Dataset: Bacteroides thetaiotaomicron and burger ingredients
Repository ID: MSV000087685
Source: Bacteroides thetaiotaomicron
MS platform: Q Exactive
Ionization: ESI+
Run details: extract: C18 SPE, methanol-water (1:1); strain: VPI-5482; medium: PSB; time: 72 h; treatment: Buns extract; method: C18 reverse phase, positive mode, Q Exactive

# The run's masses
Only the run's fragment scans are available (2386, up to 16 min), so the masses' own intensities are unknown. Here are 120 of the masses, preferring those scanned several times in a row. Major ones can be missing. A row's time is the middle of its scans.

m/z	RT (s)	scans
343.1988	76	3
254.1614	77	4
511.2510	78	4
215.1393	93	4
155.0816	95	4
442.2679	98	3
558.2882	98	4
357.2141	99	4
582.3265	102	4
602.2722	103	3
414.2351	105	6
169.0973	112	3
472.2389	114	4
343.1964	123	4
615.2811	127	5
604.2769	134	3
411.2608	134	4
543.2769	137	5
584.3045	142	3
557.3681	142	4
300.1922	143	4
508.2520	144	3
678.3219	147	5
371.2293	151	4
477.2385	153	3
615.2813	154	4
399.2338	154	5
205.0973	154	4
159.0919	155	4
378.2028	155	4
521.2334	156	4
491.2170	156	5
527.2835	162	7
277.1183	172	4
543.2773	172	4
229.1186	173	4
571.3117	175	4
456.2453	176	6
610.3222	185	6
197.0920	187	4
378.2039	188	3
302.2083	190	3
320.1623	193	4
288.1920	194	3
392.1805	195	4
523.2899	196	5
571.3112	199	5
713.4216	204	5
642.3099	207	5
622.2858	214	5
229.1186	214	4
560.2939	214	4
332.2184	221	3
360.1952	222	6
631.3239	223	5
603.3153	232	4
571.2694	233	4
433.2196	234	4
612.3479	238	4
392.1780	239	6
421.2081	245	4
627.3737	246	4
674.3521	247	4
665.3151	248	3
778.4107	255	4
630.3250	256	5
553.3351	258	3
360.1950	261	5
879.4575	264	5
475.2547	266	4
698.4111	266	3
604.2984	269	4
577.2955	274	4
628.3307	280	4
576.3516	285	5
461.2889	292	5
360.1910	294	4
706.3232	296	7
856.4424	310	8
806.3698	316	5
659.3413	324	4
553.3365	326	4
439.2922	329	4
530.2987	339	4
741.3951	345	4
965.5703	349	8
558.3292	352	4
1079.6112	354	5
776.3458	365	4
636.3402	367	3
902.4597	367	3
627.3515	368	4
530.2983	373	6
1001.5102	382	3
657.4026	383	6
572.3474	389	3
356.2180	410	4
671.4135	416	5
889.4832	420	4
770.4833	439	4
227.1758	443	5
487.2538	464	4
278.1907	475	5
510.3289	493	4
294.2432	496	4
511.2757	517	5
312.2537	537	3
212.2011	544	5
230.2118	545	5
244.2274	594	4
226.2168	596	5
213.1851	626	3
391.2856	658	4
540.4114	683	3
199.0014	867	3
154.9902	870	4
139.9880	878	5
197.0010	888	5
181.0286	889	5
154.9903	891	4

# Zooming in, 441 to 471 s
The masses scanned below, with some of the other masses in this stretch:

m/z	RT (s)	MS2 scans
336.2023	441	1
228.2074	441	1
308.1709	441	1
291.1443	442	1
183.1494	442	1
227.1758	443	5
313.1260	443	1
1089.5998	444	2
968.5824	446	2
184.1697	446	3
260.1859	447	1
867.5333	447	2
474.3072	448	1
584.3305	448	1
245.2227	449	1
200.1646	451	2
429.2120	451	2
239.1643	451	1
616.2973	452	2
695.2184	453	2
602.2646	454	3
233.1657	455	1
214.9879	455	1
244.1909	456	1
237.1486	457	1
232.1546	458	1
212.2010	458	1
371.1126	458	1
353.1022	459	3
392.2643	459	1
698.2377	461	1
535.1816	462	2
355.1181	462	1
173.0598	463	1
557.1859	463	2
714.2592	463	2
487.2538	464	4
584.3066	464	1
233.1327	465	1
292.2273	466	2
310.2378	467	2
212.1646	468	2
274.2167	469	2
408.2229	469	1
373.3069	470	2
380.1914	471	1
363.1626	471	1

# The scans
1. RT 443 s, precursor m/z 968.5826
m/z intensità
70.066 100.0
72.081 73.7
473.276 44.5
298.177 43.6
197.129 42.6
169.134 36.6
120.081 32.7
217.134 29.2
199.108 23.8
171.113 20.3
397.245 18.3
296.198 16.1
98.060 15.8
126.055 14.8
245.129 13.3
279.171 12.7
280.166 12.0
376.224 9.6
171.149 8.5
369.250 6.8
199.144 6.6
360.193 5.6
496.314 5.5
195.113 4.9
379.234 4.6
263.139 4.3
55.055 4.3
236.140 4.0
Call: [M+H]+ of C49H77N9O11; a weak lead is CC(C)CC(NC(=O)C(Cc1ccccc1)NC(=O)C1CCCN1C(=O)C1CCCN1C(=O)C(NC(=O)C(NC(=O)C(NC(=O)C1CCCN1C(=O)C(N)C(C)O)C(C)C)C(C)C)C(C)C)C(=O)O or something close to it.
Structure candidates for C49H77N9O11 [M+H]+, most likely first: 0.29 CC(C)CC(NC(=O)C(Cc1ccccc1)NC(=O)C1CCCN1C(=O)C1CCCN1C(=O)C(NC(=O)C(NC(=O)C(NC(=O)C1CCCN1C(=O)C(N)C(C)O)C(C)C)C(C)C)C(C)C)C(=O)O; 0.71 something else
Fragment ions: 55.055: C4H7+; 70.066: C4H8N+; 72.081: C4H10N+; 98.060: C5H8NO+; 120.081: C8H10N+; 126.055: C6H8NO2+; 169.134: C9H17N2O+; 171.113: C8H15N2O2+; 171.149: C9H19N2O+; 195.113: C10H15N2O2+; 197.129: C10H17N2O2+; 199.108: C9H15N2O3+; 199.144: C10H19N2O2+; 217.134: C13H17N2O+; 236.140: C12H18N3O2+; 245.129: C14H17N2O2+; 263.139: C14H19N2O3+; 279.171: C15H23N2O3+; 280.166: C14H22N3O3+; 296.198: C15H26N3O3+; 298.177: C14H24N3O4+

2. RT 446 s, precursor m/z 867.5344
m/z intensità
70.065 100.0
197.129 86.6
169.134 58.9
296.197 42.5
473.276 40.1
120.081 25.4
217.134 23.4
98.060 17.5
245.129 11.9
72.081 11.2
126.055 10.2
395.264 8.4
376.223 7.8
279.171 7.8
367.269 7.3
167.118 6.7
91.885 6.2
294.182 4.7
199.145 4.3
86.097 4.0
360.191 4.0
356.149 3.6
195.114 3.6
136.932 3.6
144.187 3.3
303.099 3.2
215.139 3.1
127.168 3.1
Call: Likely formula C45H70N8O9 ([M+H]+, ion C45H71N8O9+). Class: Polypeptides.
Fragment ions: 70.065: C4H8N+; 72.081: C4H10N+; 86.097: C5H12N+; 98.060: C5H8NO+; 120.081: C8H10N+; 126.055: C6H8NO2+; 167.118: C9H15N2O+; 169.134: C9H17N2O+; 197.129: C10H17N2O2+; 199.145: C10H19N2O2+; 217.134: C13H17N2O+; 245.129: C14H17N2O2+; 279.171: C15H23N2O3+; 294.182: C15H24N3O3+; 296.197: C15H26N3O3+; 395.264: C19H39O8+

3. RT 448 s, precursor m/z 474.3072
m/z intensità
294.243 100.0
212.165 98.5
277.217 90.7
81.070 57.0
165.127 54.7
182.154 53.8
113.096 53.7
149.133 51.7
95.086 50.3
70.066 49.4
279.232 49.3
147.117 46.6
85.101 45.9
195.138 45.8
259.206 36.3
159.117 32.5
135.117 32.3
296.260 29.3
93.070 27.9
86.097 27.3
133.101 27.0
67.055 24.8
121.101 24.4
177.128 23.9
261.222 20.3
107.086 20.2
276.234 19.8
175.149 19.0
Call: Tentative composition C24H44NO8+.
Fragment ions: 67.055: C5H7+; 70.066: C4H8N+; 81.070: C6H9+; 85.101: C6H13+; 86.097: C5H12N+; 93.070: C7H9+; 95.086: C7H11+; 107.086: C8H11+; 113.096: C7H13O+; 121.101: C9H13+; 133.101: C10H13+; 135.117: C10H15+; 147.117: C11H15+; 149.133: C11H17+; 159.117: C12H15+; 165.127: C11H17O+; 175.149: C13H19+; 177.128: C12H17O+; 182.154: C11H20NO+; 195.138: C12H19O2+; 212.165: C12H22NO2+; 259.206: C18H27O+; 261.222: C18H29O+; 277.217: C18H29O2+ (loss of C6H15NO6); 279.232: C18H31O2+ (loss of C6H13NO6); 294.243: C18H32NO2+ (loss of C6H12O6); 296.260: C18H34NO2+ (loss of C6H10O6)

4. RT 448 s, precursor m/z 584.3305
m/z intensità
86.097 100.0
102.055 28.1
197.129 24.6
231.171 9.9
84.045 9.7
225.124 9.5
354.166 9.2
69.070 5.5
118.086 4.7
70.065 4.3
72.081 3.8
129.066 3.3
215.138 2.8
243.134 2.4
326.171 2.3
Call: Likely formula C27H45N5O9 ([M+H]+, ion C27H46N5O9+).
Structure candidates for C27H45N5O9 [M+H]+, most likely first: 0.15 CCC(C)C(NC(=O)C1CCC(=O)N1)C(=O)NC(CCC(=O)O)C(=O)NC(C(=O)NC(C(=O)O)C(C)C)C(C)CC (in silico); 0.85 something else
Fragment ions: 69.070: C5H9+; 70.065: C4H8N+; 84.045: C4H6NO+; 86.097: C5H12N+; 102.055: C4H8NO2+; 118.086: C5H12NO2+; 197.129: C10H17N2O2+; 225.124: C11H17N2O3+; 231.171: C11H23N2O3+; 354.166: C16H24N3O6+

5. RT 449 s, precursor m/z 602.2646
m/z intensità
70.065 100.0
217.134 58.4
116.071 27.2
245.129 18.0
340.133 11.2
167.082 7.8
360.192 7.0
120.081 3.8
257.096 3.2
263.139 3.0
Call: Likely formula C29H39N5O7S ([M+H]+, ion C29H40N5O7S+). Class: Polypeptides.
Structure candidates for C29H39N5O7S [M+H]+, most likely first: 0.21 CSCCC(NC(=O)C1CCC(=O)N1)C(=O)N1CCCC1C(=O)NC(Cc1ccccc1)C(=O)N1CCCC1C(=O)O (in silico); 0.79 something else
Fragment ions: 70.065: C4H8N+; 116.071: C5H10NO2+; 167.082: C8H11N2O2+; 217.134: C13H17N2O+; 245.129: C14H17N2O2+; 340.133: C15H22N3O4S+

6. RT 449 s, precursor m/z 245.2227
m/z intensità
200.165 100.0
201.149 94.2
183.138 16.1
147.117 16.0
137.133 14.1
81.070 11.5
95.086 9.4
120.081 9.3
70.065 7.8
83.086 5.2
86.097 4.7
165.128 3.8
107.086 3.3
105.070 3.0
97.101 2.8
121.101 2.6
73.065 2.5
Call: Losses from the precursor: C2H7N to 200.165. Low-mass fragments fit 137.133 C10H17+, 95.086 C7H11+, 83.086 C6H11+, 81.070 C6H9+, 70.065 C4H8N+.

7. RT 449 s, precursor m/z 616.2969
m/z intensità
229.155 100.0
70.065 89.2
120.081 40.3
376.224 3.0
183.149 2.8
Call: Likely formula C30H41N5O9 ([M+H]+, ion C30H42N5O9+).
Structure candidates for C30H41N5O9 [M+H]+, most likely first: 0.12 CCC(C)C(NC(=O)C1CCCN1C(=O)C(Cc1ccccc1)NC(=O)C(CCC(=O)O)NC(=O)C1CCC(=O)N1)C(=O)O (in silico); 0.09 CC(C)CC(NC(=O)C1CCCN1C(=O)C(Cc1ccccc1)NC(=O)C(CCC(=O)O)NC(=O)C1CCC(=O)N1)C(=O)O (in silico); 0.79 something else
Fragment ions: 70.065: C4H8N+; 120.081: C8H10N+; 229.155: C11H21N2O3+

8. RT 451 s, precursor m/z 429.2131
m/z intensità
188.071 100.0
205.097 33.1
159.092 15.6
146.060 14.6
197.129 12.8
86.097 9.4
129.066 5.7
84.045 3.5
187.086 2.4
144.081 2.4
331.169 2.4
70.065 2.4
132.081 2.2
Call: Likely formula C22H28N4O5 ([M+H]+, ion C22H29N4O5+).
Structure candidates for C22H28N4O5 [M+H]+, most likely first: 0.14 CCC(C)C(NC(=O)C1CCC(=O)N1)C(=O)NC(Cc1c[nH]c2ccccc12)C(=O)O (in silico); 0.86 something else
Fragment ions: 86.097: C5H12N+; 129.066: C5H9N2O2+; 146.060: C9H8NO+; 159.092: C10H11N2+; 188.071: C11H10NO2+; 197.129: C10H17N2O2+; 205.097: C11H13N2O2+

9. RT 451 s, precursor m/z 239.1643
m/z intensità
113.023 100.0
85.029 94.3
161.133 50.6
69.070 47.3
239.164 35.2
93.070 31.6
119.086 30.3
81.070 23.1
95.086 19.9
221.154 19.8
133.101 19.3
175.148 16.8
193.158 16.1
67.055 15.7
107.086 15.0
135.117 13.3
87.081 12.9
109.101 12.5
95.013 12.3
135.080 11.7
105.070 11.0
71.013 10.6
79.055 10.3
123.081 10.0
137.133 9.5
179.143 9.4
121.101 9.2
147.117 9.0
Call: Composition C14H23O3+; not identified further.
Fragment ions: 67.055: C5H7+ (loss of C9H16O3); 69.070: C5H9+ (loss of C9H14O3); 71.013: C3H3O2+ (loss of C11H20O); 79.055: C6H7+ (loss of C8H16O3); 81.070: C6H9+ (loss of C8H14O3); 85.029: C4H5O2+ (loss of C10H18O); 87.081: C5H11O+ (loss of C9H12O2); 93.070: C7H9+ (loss of C7H14O3); 95.013: C5H3O2+ (loss of C9H20O); 95.086: C7H11+ (loss of C7H12O3); 105.070: C8H9+ (loss of C6H14O3); 107.086: C8H11+ (loss of C6H12O3); 109.101: C8H13+ (loss of C6H10O3); 113.023: C5H5O3+ (loss of C9H18); 119.086: C9H11+ (loss of C5H12O3); 121.101: C9H13+ (loss of C5H10O3); 123.081: C8H11O+ (loss of C6H12O2); 133.101: C10H13+ (loss of C4H10O3); 135.080: C9H11O+ (loss of C5H12O2); 135.117: C10H15+ (loss of C4H8O3); 137.133: C10H17+ (loss of C4H6O3); 147.117: C11H15+ (loss of C3H8O3); 161.133: C12H17+ (loss of C2H6O3); 175.148: C13H19+ (loss of CH2O2 + H2O); 179.143: C12H19O+ (loss of C2H4O2); 193.158: C13H21O+ (loss of CH2O2); 221.154: C14H21O2+ (loss of H2O); 239.164: C14H23O3+ (precursor)

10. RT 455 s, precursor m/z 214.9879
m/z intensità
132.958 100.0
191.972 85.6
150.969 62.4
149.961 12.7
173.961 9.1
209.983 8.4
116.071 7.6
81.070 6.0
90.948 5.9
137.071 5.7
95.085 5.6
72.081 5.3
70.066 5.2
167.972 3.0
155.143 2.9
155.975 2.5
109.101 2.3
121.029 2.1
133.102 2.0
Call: Likely inorganic or metal-containing ion.

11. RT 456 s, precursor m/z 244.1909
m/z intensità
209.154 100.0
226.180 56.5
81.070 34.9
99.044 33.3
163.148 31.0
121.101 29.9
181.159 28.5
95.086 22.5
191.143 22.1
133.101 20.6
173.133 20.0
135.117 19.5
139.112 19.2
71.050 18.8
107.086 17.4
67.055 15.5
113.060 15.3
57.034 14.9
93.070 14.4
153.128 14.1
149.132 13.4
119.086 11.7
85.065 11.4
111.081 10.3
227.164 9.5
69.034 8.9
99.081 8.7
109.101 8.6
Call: Composition C13H26NO3+; not identified further.
Structure candidates for C13H25NO3 [M+H]+, most likely first: 0.13 13-amino-13-oxotridecanoic acid, NC(=O)CCCCCCCCCCCC(=O)O (in silico); 0.87 something else
Fragment ions: 57.034: C3H5O+ (loss of C10H21NO2); 67.055: C5H7+ (loss of C8H19NO3); 69.034: C4H5O+ (loss of C9H21NO2); 71.050: C4H7O+ (loss of C9H19NO2); 81.070: C6H9+ (loss of C7H17NO3); 85.065: C5H9O+ (loss of C8H17NO2); 93.070: C7H9+; 95.086: C7H11+ (loss of C6H15NO3); 99.044: C5H7O2+ (loss of C8H19NO); 99.081: C6H11O+ (loss of C7H15NO2); 107.086: C8H11+; 109.101: C8H13+ (loss of C5H13NO3); 111.081: C7H11O+ (loss of C6H15NO2); 113.060: C6H9O2+ (loss of C7H17NO); 119.086: C9H11+; 121.101: C9H13+; 133.101: C10H13+; 135.117: C10H15+; 139.112: C9H15O+ (loss of C4H11NO2); 149.132: C11H17+; 153.128: C10H17O+ (loss of C3H9NO2); 163.148: C12H19+; 173.133: C13H17+; 181.159: C12H21O+ (loss of CH5NO2); 191.143: C13H19O+ (loss of 2 H2O + NH3); 209.154: C13H21O2+ (loss of H2O + NH3); 226.180: C13H24NO2+ (loss of H2O); 227.164: C13H23O3+ (loss of NH3)

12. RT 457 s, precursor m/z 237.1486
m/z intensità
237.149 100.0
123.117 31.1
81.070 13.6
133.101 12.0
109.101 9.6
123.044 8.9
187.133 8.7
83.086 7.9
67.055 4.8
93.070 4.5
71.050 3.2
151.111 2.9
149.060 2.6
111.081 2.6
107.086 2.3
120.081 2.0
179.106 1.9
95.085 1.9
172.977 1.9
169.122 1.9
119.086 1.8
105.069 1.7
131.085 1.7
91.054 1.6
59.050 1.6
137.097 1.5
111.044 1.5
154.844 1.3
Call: Composition C14H21O3+; not identified further.
Fragment ions: 59.050: C3H7O+ (loss of C11H14O2); 67.055: C5H7+ (loss of C9H14O3); 71.050: C4H7O+ (loss of C10H14O2); 81.070: C6H9+ (loss of C8H12O3); 83.086: C6H11+ (loss of C8H10O3); 91.054: C7H7+ (loss of C7H14O3); 93.070: C7H9+ (loss of C7H12O3); 95.085: C7H11+ (loss of C7H10O3); 105.069: C8H9+ (loss of C6H12O3); 107.086: C8H11+ (loss of C6H10O3); 109.101: C8H13+ (loss of C6H8O3); 111.044: C6H7O2+ (loss of C8H14O); 111.081: C7H11O+ (loss of C7H10O2); 119.086: C9H11+ (loss of C5H10O3); 123.044: C7H7O2+ (loss of C7H14O); 123.117: C9H15+ (loss of C5H6O3); 131.085: C10H11+ (loss of C4H10O3); 133.101: C10H13+ (loss of C4H8O3); 137.097: C9H13O+ (loss of C5H8O2); 149.060: C9H9O2+ (loss of C5H12O); 151.111: C10H15O+ (loss of C4H6O2); 169.122: C10H17O2+ (loss of C4H4O); 187.133: C10H19O3+ (loss of C4H2); 237.149: C14H21O3+ (precursor)

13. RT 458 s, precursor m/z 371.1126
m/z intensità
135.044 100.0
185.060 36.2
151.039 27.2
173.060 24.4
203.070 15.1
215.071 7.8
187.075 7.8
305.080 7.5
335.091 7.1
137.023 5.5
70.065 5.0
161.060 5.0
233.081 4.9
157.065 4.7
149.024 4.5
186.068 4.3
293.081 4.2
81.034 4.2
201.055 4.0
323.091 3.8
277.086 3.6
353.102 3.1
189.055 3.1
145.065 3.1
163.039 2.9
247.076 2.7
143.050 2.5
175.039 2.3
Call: [M+H]+ of C20H18O7; a weak lead is Oc1c(C2OCC3C(c4ccc5c(c4)OCO5)OCC23)ccc2c1OCO2 or something close to it. Class: Furanoid lignans.
Fragment ions: 81.034: C5H5O+; 135.044: C8H7O2+; 137.023: C7H5O3+; 149.024: C8H5O3+; 151.039: C8H7O3+; 157.065: C11H9O+; 161.060: C10H9O2+; 173.060: C11H9O2+ (loss of C9H10O5); 185.060: C12H9O2+ (loss of C8H10O5); 187.075: C12H11O2+ (loss of C8H8O5); 203.070: C12H11O3+ (loss of C8H8O4); 215.071: C13H11O3+ (loss of C7H8O4); 233.081: C13H13O4+ (loss of C7H6O3); 293.081: C18H13O4+ (loss of C2H6O3); 305.080: C19H13O4+; 335.091: C20H15O5+ (loss of 2 H2O)

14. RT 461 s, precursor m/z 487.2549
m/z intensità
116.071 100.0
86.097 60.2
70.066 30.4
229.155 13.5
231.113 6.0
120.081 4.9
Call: Tentative composition C25H35N4O6+.
Structure candidates for C25H34N4O6 [M+H]+, most likely first: 0.14 CC(C)CC(NC(=O)C(Cc1ccccc1)NC(=O)C1CCC(=O)N1)C(=O)N1CCCC1C(=O)O (in silico); 0.86 something else
Fragment ions: 70.066: C4H8N+; 86.097: C5H12N+; 116.071: C5H10NO2+; 120.081: C8H10N+; 229.155: C11H21N2O3+; 231.113: C13H15N2O2+

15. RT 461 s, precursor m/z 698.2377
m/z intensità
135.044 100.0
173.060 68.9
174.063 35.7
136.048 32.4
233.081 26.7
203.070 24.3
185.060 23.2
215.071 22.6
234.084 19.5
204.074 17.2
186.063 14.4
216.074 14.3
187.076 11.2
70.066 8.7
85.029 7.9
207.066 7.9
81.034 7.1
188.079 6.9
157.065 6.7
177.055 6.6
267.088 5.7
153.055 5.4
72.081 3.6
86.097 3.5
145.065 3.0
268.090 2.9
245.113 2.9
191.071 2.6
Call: Low-mass fragments fit 153.055 C8H9O3+, 85.029 C4H5O2+, 81.034 C5H5O+, 70.066 C4H8N+.

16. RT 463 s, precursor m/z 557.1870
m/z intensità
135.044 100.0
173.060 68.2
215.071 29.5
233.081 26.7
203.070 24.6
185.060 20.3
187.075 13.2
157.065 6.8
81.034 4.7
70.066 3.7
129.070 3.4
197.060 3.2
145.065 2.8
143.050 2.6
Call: Tentative composition C25H33O14+.
Fragment ions: 81.034: C5H5O+; 135.044: C8H7O2+; 157.065: C11H9O+; 173.060: C11H9O2+; 185.060: C12H9O2+; 187.075: C12H11O2+; 203.070: C12H11O3+; 215.071: C13H11O3+; 233.081: C13H13O4+

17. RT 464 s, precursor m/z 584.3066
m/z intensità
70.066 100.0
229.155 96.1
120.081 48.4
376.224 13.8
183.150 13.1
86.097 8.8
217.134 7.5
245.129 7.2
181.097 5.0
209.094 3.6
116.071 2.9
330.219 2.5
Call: Likely formula C30H41N5O7 ([M+H]+, ion C30H42N5O7+).
Structure candidates for C30H41N5O7 [M+H]+, most likely first: 0.11 CCC(C)C(NC(=O)C1CCCN1C(=O)C(Cc1ccccc1)NC(=O)C1CCCN1C(=O)C1CCC(=O)N1)C(=O)O (in silico); 0.03 CC(C)CC(NC(=O)C1CCCN1C(=O)C(Cc1ccccc1)NC(=O)C1CCCN1C(=O)C1CCC(=O)N1)C(=O)O (in silico); 0.86 something else
Fragment ions: 70.066: C4H8N+; 86.097: C5H12N+; 120.081: C8H10N+; 181.097: C9H13N2O2+; 183.150: C10H19N2O+; 217.134: C13H17N2O+; 229.155: C11H21N2O3+; 245.129: C14H17N2O2+; 376.224: C20H30N3O4+

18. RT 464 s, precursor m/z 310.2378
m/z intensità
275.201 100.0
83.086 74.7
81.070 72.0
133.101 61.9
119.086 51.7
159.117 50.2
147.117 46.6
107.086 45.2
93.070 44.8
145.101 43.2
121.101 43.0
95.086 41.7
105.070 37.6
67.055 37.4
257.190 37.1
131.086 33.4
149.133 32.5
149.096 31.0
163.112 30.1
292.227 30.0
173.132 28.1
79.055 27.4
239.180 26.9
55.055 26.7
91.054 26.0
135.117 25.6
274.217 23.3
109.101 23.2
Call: Composition C18H32NO3+; not identified further.
Fragment ions: 55.055: C4H7+; 67.055: C5H7+; 79.055: C6H7+; 81.070: C6H9+; 83.086: C6H11+; 91.054: C7H7+; 93.070: C7H9+; 95.086: C7H11+; 105.070: C8H9+; 107.086: C8H11+; 109.101: C8H13+; 119.086: C9H11+ (loss of C9H21NO3); 121.101: C9H13+ (loss of C9H19NO3); 131.086: C10H11+; 133.101: C10H13+ (loss of C8H19NO3); 135.117: C10H15+ (loss of C8H17NO3); 145.101: C11H13+; 147.117: C11H15+ (loss of C7H17NO3); 149.096: C10H13O+ (loss of C8H19NO2); 149.133: C11H17+ (loss of C7H15NO3); 159.117: C12H15+; 163.112: C11H15O+ (loss of C7H17NO2); 239.180: C18H23+; 257.190: C18H25O+ (loss of 2 H2O + NH3); 274.217: C18H28NO+ (loss of 2 H2O); 275.201: C18H27O2+ (loss of H2O + NH3); 292.227: C18H30NO2+ (loss of H2O)

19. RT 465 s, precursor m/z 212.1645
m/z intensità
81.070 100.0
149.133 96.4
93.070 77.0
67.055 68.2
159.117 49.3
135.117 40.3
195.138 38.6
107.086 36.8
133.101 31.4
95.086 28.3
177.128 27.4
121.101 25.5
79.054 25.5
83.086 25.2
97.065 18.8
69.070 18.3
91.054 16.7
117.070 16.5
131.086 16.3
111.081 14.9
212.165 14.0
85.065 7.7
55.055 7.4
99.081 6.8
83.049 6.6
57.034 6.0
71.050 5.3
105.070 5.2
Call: Composition C12H22NO2+; not identified further.
Fragment ions: 55.055: C4H7+ (loss of C8H15NO2); 57.034: C3H5O+ (loss of C9H17NO); 67.055: C5H7+ (loss of C7H15NO2); 69.070: C5H9+ (loss of C7H13NO2); 71.050: C4H7O+ (loss of C8H15NO); 79.054: C6H7+ (loss of C6H15NO2); 81.070: C6H9+ (loss of C6H13NO2); 83.049: C5H7O+ (loss of C7H15NO); 83.086: C6H11+ (loss of C6H11NO2); 85.065: C5H9O+ (loss of C7H13NO); 91.054: C7H7+; 93.070: C7H9+ (loss of C5H13NO2); 95.086: C7H11+ (loss of C5H11NO2); 97.065: C6H9O+ (loss of C6H13NO); 99.081: C6H11O+ (loss of C6H11NO); 105.070: C8H9+; 107.086: C8H11+ (loss of C4H11NO2); 111.081: C7H11O+ (loss of C5H11NO); 117.070: C9H9+; 121.101: C9H13+ (loss of C3H9NO2); 131.086: C10H11+; 133.101: C10H13+; 135.117: C10H15+ (loss of C2H7NO2); 149.133: C11H17+ (loss of CH5NO2); 159.117: C12H15+ (loss of 2 H2O + NH3); 177.128: C12H17O+ (loss of H2O + NH3); 195.138: C12H19O2+ (loss of NH3); 212.165: C12H22NO2+ (precursor)

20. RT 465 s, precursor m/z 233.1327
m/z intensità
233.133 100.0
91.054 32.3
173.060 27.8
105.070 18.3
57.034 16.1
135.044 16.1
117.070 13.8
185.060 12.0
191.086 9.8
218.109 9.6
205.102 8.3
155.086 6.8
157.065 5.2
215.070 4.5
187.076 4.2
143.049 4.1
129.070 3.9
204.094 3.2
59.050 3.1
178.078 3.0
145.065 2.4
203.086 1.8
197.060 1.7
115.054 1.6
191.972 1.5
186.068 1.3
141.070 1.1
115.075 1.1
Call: Composition C18H17+; not identified further.
Fragment ions: 91.054: C7H7+ (loss of C11H10); 105.070: C8H9+ (loss of C10H8); 115.054: C9H7+ (loss of C9H10); 117.070: C9H9+ (loss of C9H8); 129.070: C10H9+ (loss of C8H8); 155.086: C12H11+ (loss of C6H6); 191.086: C15H11+ (loss of C3H6); 203.086: C16H11+ (loss of C2H6); 205.102: C16H13+ (loss of C2H4); 218.109: C17H14+•; 233.133: C18H17+ (precursor)

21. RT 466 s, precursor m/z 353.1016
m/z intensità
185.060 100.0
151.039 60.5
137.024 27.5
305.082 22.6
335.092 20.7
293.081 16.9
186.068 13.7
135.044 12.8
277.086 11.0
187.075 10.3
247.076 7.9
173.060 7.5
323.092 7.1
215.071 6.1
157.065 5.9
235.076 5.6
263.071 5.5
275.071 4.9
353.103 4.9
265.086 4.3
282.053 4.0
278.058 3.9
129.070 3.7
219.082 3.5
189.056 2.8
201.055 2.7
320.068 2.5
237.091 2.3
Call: Comes out with scan 13, and together they fit one molecule, C20H18O7, as [M+H]+ there and [M+H-H2O]+ here. That would make the ion C20H17O6+.
Fragment ions: 129.070: C10H9+; 135.044: C8H7O2+; 151.039: C8H7O3+; 157.065: C11H9O+ (loss of C9H8O5); 173.060: C11H9O2+ (loss of C9H8O4); 185.060: C12H9O2+ (loss of C8H8O4); 187.075: C12H11O2+ (loss of C8H6O4); 189.056: C11H9O3+ (loss of C9H8O3); 201.055: C12H9O3+ (loss of C8H8O3); 215.071: C13H11O3+ (loss of C7H6O3); 219.082: C16H11O+ (loss of C4H6O5); 235.076: C16H11O2+ (loss of C4H6O4); 247.076: C17H11O2+ (loss of C3H6O4); 263.071: C17H11O3+ (loss of C3H6O3); 265.086: C17H13O3+ (loss of C3H4O3); 275.071: C18H11O3+ (loss of C2H6O3); 277.086: C18H13O3+ (loss of C2H4O3); 293.081: C18H13O4+ (loss of C2H4O2); 305.082: C19H13O4+ (loss of CH4O2); 323.092: C19H15O5+ (loss of CH2O); 335.092: C20H15O5+ (loss of H2O); 353.103: C20H17O6+ (precursor)

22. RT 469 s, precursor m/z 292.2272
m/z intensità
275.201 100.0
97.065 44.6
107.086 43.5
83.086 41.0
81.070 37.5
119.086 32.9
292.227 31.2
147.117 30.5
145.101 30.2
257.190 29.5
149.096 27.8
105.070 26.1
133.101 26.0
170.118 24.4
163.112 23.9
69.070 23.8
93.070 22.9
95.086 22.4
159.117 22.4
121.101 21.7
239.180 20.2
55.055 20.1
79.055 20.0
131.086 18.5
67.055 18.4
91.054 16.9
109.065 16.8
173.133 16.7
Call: Composition C18H30NO2+; not identified further.
Fragment ions: 55.055: C4H7+; 67.055: C5H7+; 69.070: C5H9+; 79.055: C6H7+; 81.070: C6H9+; 83.086: C6H11+; 91.054: C7H7+; 93.070: C7H9+ (loss of C11H21NO2); 95.086: C7H11+ (loss of C11H19NO2); 97.065: C6H9O+ (loss of C12H21NO); 105.070: C8H9+ (loss of C10H21NO2); 107.086: C8H11+ (loss of C10H19NO2); 109.065: C7H9O+ (loss of C11H21NO); 119.086: C9H11+ (loss of C9H19NO2); 121.101: C9H13+ (loss of C9H17NO2); 131.086: C10H11+ (loss of C8H19NO2); 133.101: C10H13+ (loss of C8H17NO2); 145.101: C11H13+ (loss of C7H17NO2); 147.117: C11H15+ (loss of C7H15NO2); 149.096: C10H13O+ (loss of C8H17NO); 159.117: C12H15+ (loss of C6H15NO2); 163.112: C11H15O+ (loss of C7H15NO); 170.118: C9H16NO2+ (loss of C9H14); 173.133: C13H17+ (loss of C5H13NO2); 239.180: C18H23+ (loss of 2 H2O + NH3); 257.190: C18H25O+ (loss of H2O + NH3); 275.201: C18H27O2+ (loss of NH3); 292.227: C18H30NO2+ (precursor)

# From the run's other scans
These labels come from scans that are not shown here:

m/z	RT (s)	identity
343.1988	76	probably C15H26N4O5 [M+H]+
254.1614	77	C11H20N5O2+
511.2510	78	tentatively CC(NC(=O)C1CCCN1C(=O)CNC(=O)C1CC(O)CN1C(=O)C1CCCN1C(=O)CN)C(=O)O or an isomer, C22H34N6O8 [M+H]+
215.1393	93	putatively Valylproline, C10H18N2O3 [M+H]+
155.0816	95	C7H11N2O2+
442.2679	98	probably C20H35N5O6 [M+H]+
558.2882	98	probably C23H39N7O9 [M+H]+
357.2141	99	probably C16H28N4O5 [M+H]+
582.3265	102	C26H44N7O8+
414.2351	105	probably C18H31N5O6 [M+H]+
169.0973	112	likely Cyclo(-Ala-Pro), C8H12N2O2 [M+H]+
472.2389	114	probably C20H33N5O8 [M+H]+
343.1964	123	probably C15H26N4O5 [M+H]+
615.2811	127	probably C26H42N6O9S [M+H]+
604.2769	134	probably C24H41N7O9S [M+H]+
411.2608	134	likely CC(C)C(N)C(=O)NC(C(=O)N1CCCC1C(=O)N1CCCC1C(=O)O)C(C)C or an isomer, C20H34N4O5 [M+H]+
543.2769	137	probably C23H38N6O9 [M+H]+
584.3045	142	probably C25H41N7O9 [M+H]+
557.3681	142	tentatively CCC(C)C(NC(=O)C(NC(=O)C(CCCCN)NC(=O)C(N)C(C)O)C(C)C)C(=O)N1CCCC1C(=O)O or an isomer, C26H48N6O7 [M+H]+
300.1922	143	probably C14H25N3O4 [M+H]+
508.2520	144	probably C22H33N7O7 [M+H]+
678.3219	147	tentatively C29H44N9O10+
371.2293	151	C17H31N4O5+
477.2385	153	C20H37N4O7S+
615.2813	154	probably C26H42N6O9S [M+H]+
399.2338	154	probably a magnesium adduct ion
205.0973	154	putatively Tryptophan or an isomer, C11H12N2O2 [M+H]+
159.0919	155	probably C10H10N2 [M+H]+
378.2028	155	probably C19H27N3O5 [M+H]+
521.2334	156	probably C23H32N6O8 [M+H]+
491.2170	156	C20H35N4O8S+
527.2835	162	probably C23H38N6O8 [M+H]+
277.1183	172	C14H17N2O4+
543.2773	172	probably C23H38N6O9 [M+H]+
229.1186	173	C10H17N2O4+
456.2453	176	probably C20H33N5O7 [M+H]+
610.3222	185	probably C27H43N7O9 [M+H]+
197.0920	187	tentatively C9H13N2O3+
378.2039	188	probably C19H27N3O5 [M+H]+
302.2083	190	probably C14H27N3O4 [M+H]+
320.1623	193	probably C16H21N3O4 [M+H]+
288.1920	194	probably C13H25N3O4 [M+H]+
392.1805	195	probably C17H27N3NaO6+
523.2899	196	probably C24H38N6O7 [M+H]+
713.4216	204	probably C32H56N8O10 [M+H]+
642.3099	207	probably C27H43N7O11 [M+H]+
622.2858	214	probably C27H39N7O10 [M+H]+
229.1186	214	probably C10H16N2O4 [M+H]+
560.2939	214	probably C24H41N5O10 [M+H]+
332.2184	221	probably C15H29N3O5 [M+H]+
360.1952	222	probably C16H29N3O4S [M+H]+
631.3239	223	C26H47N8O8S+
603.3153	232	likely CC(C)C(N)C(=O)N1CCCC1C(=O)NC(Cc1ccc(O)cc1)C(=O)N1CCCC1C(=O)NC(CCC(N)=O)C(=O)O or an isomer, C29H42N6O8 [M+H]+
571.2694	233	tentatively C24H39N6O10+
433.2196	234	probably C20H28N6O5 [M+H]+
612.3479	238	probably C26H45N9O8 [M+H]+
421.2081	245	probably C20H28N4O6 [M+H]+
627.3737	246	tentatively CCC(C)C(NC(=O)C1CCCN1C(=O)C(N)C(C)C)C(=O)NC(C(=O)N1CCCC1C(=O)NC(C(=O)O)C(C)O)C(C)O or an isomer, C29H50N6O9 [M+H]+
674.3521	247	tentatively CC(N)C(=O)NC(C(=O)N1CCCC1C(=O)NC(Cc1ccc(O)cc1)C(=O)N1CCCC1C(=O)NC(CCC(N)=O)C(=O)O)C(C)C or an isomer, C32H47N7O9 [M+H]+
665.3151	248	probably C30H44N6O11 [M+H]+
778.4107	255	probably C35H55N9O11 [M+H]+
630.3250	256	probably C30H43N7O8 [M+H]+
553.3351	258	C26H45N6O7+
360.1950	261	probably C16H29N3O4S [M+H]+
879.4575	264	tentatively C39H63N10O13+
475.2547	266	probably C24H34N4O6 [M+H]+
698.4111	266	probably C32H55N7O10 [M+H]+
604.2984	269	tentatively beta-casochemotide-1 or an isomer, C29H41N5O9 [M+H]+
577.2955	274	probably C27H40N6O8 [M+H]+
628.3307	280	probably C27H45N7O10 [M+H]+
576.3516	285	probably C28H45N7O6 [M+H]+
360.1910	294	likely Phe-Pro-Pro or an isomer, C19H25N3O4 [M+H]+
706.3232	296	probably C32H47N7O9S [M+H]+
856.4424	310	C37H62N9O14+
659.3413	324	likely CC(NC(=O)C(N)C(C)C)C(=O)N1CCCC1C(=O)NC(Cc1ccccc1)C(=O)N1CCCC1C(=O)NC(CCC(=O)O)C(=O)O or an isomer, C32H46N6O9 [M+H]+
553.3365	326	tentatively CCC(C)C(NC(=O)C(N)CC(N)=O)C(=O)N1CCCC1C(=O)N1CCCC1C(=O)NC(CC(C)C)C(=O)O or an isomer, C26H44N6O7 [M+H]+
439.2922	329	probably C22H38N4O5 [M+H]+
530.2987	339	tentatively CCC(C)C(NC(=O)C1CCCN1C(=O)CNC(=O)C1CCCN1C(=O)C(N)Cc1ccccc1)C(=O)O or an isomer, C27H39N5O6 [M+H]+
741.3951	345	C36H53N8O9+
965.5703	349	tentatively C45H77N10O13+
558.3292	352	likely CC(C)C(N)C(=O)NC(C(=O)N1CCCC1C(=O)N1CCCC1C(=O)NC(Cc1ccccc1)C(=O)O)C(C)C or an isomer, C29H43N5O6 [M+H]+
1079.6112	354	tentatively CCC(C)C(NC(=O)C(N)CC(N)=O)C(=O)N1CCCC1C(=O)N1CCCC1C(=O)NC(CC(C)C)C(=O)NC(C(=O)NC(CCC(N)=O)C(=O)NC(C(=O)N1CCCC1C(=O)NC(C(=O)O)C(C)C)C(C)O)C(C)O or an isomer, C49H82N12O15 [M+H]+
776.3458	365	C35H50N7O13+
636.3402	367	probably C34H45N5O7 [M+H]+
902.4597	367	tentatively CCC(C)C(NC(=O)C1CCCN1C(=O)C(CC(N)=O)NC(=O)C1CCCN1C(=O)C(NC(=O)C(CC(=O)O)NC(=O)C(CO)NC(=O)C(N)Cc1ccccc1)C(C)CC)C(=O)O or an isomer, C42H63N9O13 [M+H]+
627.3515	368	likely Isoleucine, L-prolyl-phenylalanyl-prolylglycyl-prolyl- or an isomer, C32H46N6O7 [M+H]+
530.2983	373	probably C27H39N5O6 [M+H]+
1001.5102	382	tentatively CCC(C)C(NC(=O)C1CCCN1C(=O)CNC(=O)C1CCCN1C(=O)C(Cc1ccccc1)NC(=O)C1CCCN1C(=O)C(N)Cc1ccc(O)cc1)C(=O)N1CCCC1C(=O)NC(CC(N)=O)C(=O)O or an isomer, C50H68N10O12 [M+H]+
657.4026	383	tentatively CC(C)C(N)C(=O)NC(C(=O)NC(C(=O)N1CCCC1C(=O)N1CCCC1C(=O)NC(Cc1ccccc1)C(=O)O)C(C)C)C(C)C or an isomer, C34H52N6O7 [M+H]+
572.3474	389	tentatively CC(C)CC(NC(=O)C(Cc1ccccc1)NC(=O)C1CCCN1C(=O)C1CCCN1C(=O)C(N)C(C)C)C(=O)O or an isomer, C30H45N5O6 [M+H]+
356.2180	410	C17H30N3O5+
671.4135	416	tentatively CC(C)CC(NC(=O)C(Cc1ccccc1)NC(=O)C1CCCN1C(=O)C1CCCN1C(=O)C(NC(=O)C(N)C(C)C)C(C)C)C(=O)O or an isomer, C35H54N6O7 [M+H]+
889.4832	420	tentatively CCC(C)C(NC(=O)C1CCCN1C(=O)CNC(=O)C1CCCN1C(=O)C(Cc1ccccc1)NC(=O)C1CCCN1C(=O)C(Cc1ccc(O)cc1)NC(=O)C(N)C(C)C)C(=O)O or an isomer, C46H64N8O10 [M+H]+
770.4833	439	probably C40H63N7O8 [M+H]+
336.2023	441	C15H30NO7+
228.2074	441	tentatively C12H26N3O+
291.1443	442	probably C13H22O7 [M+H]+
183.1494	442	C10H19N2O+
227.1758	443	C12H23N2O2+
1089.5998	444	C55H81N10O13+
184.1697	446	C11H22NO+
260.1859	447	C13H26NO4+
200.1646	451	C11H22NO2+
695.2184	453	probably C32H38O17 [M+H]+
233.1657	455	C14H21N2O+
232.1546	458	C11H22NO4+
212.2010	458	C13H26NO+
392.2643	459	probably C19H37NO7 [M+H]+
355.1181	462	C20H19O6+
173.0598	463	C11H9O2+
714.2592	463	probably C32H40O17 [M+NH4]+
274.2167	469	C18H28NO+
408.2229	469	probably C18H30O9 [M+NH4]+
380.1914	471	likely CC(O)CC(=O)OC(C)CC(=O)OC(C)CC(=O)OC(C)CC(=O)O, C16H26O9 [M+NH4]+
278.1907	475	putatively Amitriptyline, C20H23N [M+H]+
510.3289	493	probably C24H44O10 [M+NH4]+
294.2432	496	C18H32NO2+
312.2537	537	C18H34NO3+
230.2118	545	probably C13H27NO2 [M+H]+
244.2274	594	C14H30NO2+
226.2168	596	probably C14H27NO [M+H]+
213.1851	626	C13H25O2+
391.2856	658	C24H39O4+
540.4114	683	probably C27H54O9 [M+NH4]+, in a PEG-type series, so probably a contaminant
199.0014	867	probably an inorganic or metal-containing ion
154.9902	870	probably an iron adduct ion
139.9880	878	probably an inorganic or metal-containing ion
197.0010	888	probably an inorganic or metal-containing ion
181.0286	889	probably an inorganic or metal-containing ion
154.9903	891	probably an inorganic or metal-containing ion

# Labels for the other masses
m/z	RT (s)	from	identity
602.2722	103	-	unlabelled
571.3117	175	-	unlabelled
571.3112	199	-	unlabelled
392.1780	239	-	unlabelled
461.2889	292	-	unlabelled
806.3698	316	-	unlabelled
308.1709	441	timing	probably [M+NH4]+ of the molecule that gives 291.1443 (C13H22O7)
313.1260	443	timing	probably [M+Na]+ of the molecule that gives 291.1443 (C13H22O7)
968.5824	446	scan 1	tentatively CC(C)CC(NC(=O)C(Cc1ccccc1)NC(=O)C1CCCN1C(=O)C1CCCN1C(=O)C(NC(=O)C(NC(=O)C(NC(=O)C1CCCN1C(=O)C(N)C(C)O)C(C)C)C(C)C)C(C)C)C(=O)O or an isomer, C49H77N9O11 [M+H]+
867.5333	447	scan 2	probably C45H70N8O9 [M+H]+
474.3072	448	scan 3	tentatively C24H44NO8+
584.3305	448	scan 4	probably C27H45N5O9 [M+H]+
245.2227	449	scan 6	unlabelled
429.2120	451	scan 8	probably C22H28N4O5 [M+H]+
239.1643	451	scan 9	C14H23O3+
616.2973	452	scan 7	probably C30H41N5O9 [M+H]+
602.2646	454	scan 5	probably C29H39N5O7S [M+H]+
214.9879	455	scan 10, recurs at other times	probably an inorganic or metal-containing ion (perhaps background, or a peak's tail)
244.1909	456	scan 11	C13H26NO3+
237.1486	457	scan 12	C14H21O3+
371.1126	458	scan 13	tentatively Oc1c(C2OCC3C(c4ccc5c(c4)OCO5)OCC23)ccc2c1OCO2 or an isomer, C20H18O7 [M+H]+
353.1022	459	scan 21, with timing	probably [M+H-H2O]+ of the molecule that gives 371.1126 (C20H18O7)
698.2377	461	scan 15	unlabelled
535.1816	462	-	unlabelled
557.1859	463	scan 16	tentatively C25H33O14+
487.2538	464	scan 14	tentatively C25H35N4O6+
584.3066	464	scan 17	probably C30H41N5O7 [M+H]+
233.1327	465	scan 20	C18H17+
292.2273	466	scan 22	C18H30NO2+
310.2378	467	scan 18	C18H32NO3+
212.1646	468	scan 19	C12H22NO2+
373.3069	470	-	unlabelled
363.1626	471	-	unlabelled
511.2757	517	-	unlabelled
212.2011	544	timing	probably [M+H-H2O]+ of the molecule that gives 230.2118 (C13H27NO2)

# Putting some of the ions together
- At 442 s, 3 masses probably come from one molecule, C13H22O7: 291.1443 [M+H]+, 313.1260 [M+Na]+ and 308.1709 [M+NH4]+.
- At 458 s, 2 masses probably come from one molecule, tentatively Oc1c(C2OCC3C(c4ccc5c(c4)OCO5)OCC23)ccc2c1OCO2 or an isomer (C20H18O7): 371.1126 [M+H]+ and 353.1022 [M+H-H2O]+.
- At 545 s, 2 masses probably come from one molecule, C13H27NO2: 230.2118 [M+H]+ and 212.2011 [M+H-H2O]+.